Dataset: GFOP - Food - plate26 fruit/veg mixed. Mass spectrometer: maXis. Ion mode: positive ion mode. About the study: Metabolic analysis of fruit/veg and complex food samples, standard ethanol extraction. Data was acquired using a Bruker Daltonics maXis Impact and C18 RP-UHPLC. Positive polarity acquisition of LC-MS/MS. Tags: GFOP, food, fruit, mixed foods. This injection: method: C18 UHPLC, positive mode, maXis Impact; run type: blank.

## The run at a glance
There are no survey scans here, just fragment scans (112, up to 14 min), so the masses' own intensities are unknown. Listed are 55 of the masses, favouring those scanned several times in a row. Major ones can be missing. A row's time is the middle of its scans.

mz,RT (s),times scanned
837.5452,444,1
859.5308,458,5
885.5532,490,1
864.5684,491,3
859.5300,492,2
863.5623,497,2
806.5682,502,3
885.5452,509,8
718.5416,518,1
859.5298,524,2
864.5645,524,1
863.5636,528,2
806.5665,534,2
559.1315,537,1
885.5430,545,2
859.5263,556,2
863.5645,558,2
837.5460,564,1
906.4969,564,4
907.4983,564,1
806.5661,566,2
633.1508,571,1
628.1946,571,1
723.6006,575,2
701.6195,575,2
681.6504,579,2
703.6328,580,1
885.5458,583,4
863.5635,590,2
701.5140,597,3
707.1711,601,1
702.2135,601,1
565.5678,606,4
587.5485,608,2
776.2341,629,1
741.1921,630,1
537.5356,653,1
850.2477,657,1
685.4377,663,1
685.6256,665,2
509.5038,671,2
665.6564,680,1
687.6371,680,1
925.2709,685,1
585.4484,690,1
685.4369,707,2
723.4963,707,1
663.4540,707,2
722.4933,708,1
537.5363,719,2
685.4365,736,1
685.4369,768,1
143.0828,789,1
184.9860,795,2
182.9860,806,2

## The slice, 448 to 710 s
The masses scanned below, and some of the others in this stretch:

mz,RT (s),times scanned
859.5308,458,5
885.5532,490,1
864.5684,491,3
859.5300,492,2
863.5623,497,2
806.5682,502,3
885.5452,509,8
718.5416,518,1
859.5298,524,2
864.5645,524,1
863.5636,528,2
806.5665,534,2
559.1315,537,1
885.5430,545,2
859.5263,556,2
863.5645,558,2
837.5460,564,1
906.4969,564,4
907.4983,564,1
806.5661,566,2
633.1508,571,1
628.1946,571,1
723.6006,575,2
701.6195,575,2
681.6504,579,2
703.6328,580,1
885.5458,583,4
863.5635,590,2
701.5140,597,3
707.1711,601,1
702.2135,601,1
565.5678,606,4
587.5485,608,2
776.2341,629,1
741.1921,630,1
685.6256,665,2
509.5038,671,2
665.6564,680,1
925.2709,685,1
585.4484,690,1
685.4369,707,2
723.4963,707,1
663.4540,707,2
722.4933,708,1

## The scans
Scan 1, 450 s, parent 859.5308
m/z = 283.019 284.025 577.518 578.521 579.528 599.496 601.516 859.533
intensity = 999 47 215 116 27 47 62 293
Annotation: C43H81NaO13P+; most likely C43H81O13P as [M+Na]+. No structure assigned. (p = 0.97)

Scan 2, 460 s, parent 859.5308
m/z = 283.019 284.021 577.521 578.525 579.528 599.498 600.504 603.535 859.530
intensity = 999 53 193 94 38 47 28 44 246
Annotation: C43H81NaO13P+; most likely C43H81O13P as [M+Na]+. No structure assigned. (p = 0.97)

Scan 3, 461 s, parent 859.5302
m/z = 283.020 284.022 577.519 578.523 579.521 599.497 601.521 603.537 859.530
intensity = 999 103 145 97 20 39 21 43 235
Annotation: C43H81NaO13P+; most likely C43H81O13P as [M+Na]+. No structure assigned. (p = 0.97) Likely class: Glycerophospholipids.

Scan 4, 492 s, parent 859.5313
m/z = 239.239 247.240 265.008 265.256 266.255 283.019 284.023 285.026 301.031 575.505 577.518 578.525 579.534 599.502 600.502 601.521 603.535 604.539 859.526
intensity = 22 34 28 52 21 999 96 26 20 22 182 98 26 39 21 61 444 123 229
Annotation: C43H81NaO13P+; most likely C43H81O13P as [M+Na]+. No structure assigned. (p = 0.96)

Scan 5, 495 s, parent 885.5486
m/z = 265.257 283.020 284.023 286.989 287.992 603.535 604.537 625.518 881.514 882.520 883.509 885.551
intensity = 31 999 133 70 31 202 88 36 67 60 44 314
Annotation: C45H83NaO13P+; most likely C45H83O13P as [M+Na]+. No structure assigned. (p = 0.96) Likely class: Glycerophospholipids.

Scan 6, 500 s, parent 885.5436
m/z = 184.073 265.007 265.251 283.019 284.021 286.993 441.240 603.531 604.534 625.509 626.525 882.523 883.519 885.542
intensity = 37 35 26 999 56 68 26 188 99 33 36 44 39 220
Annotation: C45H83NaO13P+; most likely C45H83O13P as [M+Na]+. No structure assigned. (p = 0.96)

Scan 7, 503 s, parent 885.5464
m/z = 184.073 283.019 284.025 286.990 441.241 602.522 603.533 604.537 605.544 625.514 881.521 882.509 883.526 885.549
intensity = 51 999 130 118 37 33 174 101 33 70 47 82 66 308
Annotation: C45H83NaO13P+; most likely C45H83O13P as [M+Na]+. No structure assigned. (p = 0.95) Likely class: Glycerophospholipids.

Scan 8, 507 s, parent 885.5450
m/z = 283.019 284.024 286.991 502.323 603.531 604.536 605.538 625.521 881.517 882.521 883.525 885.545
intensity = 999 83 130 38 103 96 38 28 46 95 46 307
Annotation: C45H83NaO13P+; most likely C45H83O13P as [M+Na]+. No structure assigned. (p = 0.95)

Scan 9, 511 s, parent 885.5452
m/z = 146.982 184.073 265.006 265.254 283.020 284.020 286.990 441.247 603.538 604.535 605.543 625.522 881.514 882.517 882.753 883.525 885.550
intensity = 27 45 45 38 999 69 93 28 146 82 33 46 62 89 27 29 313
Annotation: C45H83NaO13P+; most likely C45H83O13P as [M+Na]+. No structure assigned. (p = 0.95).
Peak assignments:
- 885.550: C45H83NaO13P+ precursor
- 603.538: C39H71O4+

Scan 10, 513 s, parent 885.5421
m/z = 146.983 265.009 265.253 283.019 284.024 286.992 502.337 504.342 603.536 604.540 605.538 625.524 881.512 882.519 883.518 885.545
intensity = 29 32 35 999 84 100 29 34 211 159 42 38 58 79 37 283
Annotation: C45H83NaO13P+; most likely C45H83O13P as [M+Na]+. No structure assigned. (p = 0.95)

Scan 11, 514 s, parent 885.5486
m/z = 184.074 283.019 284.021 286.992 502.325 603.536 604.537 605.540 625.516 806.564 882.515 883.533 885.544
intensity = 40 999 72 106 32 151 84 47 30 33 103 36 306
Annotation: C45H83NaO13P+; most likely C45H83O13P as [M+Na]+. No structure assigned. (p = 0.96) Likely class: Glycerophospholipids.

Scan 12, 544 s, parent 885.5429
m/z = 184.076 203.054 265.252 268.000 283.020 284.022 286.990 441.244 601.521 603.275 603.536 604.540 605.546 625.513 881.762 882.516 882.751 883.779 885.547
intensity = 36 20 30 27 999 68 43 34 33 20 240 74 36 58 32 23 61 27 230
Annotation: C45H83NaO13P+; most likely C45H83O13P as [M+Na]+. No structure assigned. (p = 0.95)

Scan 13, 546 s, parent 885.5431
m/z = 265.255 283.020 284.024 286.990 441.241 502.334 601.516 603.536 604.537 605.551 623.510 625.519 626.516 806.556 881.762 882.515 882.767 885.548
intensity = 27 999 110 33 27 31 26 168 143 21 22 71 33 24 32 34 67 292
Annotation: C45H83NaO13P+; most likely C45H83O13P as [M+Na]+. No structure assigned. (p = 0.95)

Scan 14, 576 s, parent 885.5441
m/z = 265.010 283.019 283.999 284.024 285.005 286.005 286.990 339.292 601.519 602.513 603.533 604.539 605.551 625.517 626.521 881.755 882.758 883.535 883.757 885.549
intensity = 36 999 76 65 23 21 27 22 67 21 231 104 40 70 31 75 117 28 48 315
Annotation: C45H83NaO13P+; most likely C45H83O13P as [M+Na]+. No structure assigned. (p = 0.93)

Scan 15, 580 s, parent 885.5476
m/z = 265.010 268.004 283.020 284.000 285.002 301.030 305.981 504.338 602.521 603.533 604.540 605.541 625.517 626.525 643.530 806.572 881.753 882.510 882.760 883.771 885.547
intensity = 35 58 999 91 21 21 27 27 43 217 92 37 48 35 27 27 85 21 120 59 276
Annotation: C45H83NaO13P+; most likely C45H83O13P as [M+Na]+. No structure assigned. (p = 0.92)

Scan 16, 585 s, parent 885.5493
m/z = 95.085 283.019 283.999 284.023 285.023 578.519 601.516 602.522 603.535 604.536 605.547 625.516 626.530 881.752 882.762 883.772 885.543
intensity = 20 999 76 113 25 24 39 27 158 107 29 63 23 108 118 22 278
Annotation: C45H83NaO13P+; most likely C45H83O13P as [M+Na]+. No structure assigned. (p = 0.93)

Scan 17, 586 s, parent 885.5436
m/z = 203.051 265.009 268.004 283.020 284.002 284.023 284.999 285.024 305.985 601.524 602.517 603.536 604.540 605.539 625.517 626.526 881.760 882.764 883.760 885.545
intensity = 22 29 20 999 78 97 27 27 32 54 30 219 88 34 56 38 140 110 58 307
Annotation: C45H83NaO13P+; most likely C45H83O13P as [M+Na]+. No structure assigned. (p = 0.93)

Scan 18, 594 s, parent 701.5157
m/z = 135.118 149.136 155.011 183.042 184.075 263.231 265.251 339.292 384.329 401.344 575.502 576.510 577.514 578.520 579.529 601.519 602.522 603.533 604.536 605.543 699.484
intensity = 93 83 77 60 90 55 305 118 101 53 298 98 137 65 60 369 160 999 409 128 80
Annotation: C39H74O8P+; most likely C39H73O8P as [M+H]+. No structure assigned. (p = 0.95).
Peak assignments:
- 605.543: C39H73O4+ (HO4P lost)
- 603.533: C39H71O4+ (H3PO4 lost)
- 601.519: C39H69O4+
- 575.502: C37H67O4+ (C2H7O4P lost)
- 401.344: C27H45O2+
- 339.292: C21H39O3+
- 265.251: C18H33O+
- 135.118: C10H15+

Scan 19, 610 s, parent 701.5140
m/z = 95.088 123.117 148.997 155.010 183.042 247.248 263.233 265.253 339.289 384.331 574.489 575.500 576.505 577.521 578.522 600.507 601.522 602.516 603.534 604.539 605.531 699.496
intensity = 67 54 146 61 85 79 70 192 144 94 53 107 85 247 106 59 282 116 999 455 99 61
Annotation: C39H74O8P+; most likely C39H73O8P as [M+H]+. No structure assigned. (p = 0.94).
Peak assignments:
- 603.534: C39H71O4+ (H3PO4 lost)
- 601.522: C39H69O4+
- 577.521: C37H69O4+ (C2H5O4P lost)
- 575.500: C37H67O4+ (C2H7O4P lost)
- 339.289: C21H39O3+
- 265.253: C18H33O+
- 155.010: C3H8O5P+
- 123.117: C9H15+

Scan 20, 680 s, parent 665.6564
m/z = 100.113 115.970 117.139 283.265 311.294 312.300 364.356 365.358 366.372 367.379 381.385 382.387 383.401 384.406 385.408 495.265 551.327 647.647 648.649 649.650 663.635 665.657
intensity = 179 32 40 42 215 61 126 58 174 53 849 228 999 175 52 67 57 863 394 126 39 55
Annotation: C42H85N2O3+; most likely C42H84N2O3 as [M+H]+. No structure assigned. (p = 0.99). Likely class: Fatty Acyls.
Structure candidates for C42H84N2O3 [M+H]+, most likely first:
- CCCCCCCCCCCCCCCCCC(=O)NCCCCCCNC(=O)CCCCCCCCCCC(O)CCCCCC (in silico) 0.19
- something else 0.81
Peak assignments:
- 665.657: C42H85N2O3+ precursor
- 647.647: C42H83N2O2+ (H2O lost)
- 383.401: C24H51N2O+
- 381.385: C24H49N2O+
- 366.372: C24H48NO+
- 364.356: C24H46NO+
- 311.294: C20H39O2+
- 283.265: C18H35O2+
- 117.139: C6H17N2+
- 100.113: C6H14N+

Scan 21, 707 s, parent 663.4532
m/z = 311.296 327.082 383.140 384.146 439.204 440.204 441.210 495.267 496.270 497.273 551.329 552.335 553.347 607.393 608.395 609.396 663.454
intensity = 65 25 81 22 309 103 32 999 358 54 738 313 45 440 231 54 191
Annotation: Neutral formula C42H63O4P ([M+H]+); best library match Tris(2,4-di-tert-butylphenyl)phosphate, SMILES CC(C)(C)c1ccc(OP(=O)(Oc2ccc(C(C)(C)C)cc2C(C)(C)C)Oc2ccc(C(C)(C)C)cc2C(C)(C)C)c(C(C)(C)C)c1.
Peak assignments:
- 663.454: C42H64O4P+ precursor
- 607.393: C38H56O4P+ (C4H8 lost)
- 551.329: C34H48O4P+ (C8H16 lost)
- 495.267: C30H40O4P+ (C12H24 lost)
- 439.204: C26H32O4P+
- 383.140: C22H24O4P+

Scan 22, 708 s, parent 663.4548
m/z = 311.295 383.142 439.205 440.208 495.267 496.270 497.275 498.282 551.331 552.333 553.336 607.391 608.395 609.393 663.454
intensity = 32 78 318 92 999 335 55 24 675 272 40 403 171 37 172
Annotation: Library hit: Tris(2,4-di-tert-butylphenyl)phosphate; C42H63O4P; [M+H]+; c1cc(C(C)(C)C)cc(C(C)(C)C)c1OP(=O)(Oc1ccc(C(C)(C)C)cc1C(C)(C)C)Oc1ccc(C(C)(C)C)cc1C(C)(C)C.
Peak assignments:
- 663.454: C42H64O4P+ precursor
- 607.391: C38H56O4P+ (C4H8 lost)
- 551.331: C34H48O4P+ (C8H16 lost)
- 495.267: C30H40O4P+ (C12H24 lost)
- 439.205: C26H32O4P+
- 383.142: C22H24O4P+

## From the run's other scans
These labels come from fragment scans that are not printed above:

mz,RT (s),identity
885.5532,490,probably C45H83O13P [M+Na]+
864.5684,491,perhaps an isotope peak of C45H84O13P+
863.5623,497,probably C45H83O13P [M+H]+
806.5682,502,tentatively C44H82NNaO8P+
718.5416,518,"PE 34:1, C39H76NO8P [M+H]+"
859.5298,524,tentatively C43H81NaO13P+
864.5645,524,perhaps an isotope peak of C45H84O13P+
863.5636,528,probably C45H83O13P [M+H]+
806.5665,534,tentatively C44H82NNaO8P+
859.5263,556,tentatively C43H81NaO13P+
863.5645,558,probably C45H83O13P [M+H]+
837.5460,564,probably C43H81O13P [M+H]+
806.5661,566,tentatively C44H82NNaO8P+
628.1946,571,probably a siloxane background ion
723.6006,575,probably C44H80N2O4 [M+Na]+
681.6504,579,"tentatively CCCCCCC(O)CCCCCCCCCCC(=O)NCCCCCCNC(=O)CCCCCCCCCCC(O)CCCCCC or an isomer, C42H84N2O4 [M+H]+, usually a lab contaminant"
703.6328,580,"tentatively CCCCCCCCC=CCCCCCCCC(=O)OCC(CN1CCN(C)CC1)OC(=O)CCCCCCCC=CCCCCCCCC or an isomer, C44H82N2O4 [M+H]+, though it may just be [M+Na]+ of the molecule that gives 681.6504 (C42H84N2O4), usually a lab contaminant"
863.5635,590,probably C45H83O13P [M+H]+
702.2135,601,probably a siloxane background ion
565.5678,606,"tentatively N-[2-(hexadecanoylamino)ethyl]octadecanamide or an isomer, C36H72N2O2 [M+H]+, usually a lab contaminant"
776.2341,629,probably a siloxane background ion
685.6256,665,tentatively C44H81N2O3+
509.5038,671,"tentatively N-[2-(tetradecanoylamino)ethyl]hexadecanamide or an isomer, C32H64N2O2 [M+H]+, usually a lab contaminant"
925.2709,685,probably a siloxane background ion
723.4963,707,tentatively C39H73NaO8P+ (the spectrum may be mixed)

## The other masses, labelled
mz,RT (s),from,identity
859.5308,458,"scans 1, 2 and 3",probably C43H81O13P [M+Na]+
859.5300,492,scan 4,probably C43H81O13P [M+Na]+
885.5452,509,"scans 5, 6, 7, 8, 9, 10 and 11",probably C45H83O13P [M+Na]+
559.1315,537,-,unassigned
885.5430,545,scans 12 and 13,probably C45H83O13P [M+Na]+
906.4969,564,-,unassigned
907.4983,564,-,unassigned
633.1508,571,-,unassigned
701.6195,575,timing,probably [M+H]+ of the molecule that gives 723.6006 (C44H80N2O4)
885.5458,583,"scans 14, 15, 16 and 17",probably C45H83O13P [M+Na]+
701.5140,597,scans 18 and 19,probably C39H73O8P [M+H]+
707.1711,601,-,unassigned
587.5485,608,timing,"probably [M+Na]+ of the molecule that gives 565.5678 (tentatively N-[2-(hexadecanoylamino)ethyl]octadecanamide or an isomer), usually a lab contaminant"
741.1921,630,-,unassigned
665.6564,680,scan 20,probably C42H84N2O3 [M+H]+
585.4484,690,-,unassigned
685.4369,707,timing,"probably [M+Na]+ of the molecule that gives 663.4540 (putatively Tris(2,4-di-tert-butylphenyl)phosphate), usually a lab contaminant"
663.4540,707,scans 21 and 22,"putatively Tris(2,4-di-tert-butylphenyl)phosphate, C42H63O4P [M+H]+, usually a lab contaminant"
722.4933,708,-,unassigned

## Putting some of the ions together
- At 575 s, 2 masses probably come from one molecule, C44H80N2O4: 723.6006 [M+Na]+ and 701.6195 [M+H]+.
- At 606 s, 2 masses probably come from one molecule, tentatively N-[2-(hexadecanoylamino)ethyl]octadecanamide or an isomer (C36H72N2O2), usually a lab contaminant: 565.5678 [M+H]+ and 587.5485 [M+Na]+.
- At 707 s, 2 masses probably come from one molecule, putatively Tris(2,4-di-tert-butylphenyl)phosphate (C42H63O4P), usually a lab contaminant: 663.4540 [M+H]+ and 685.4369 [M+Na]+.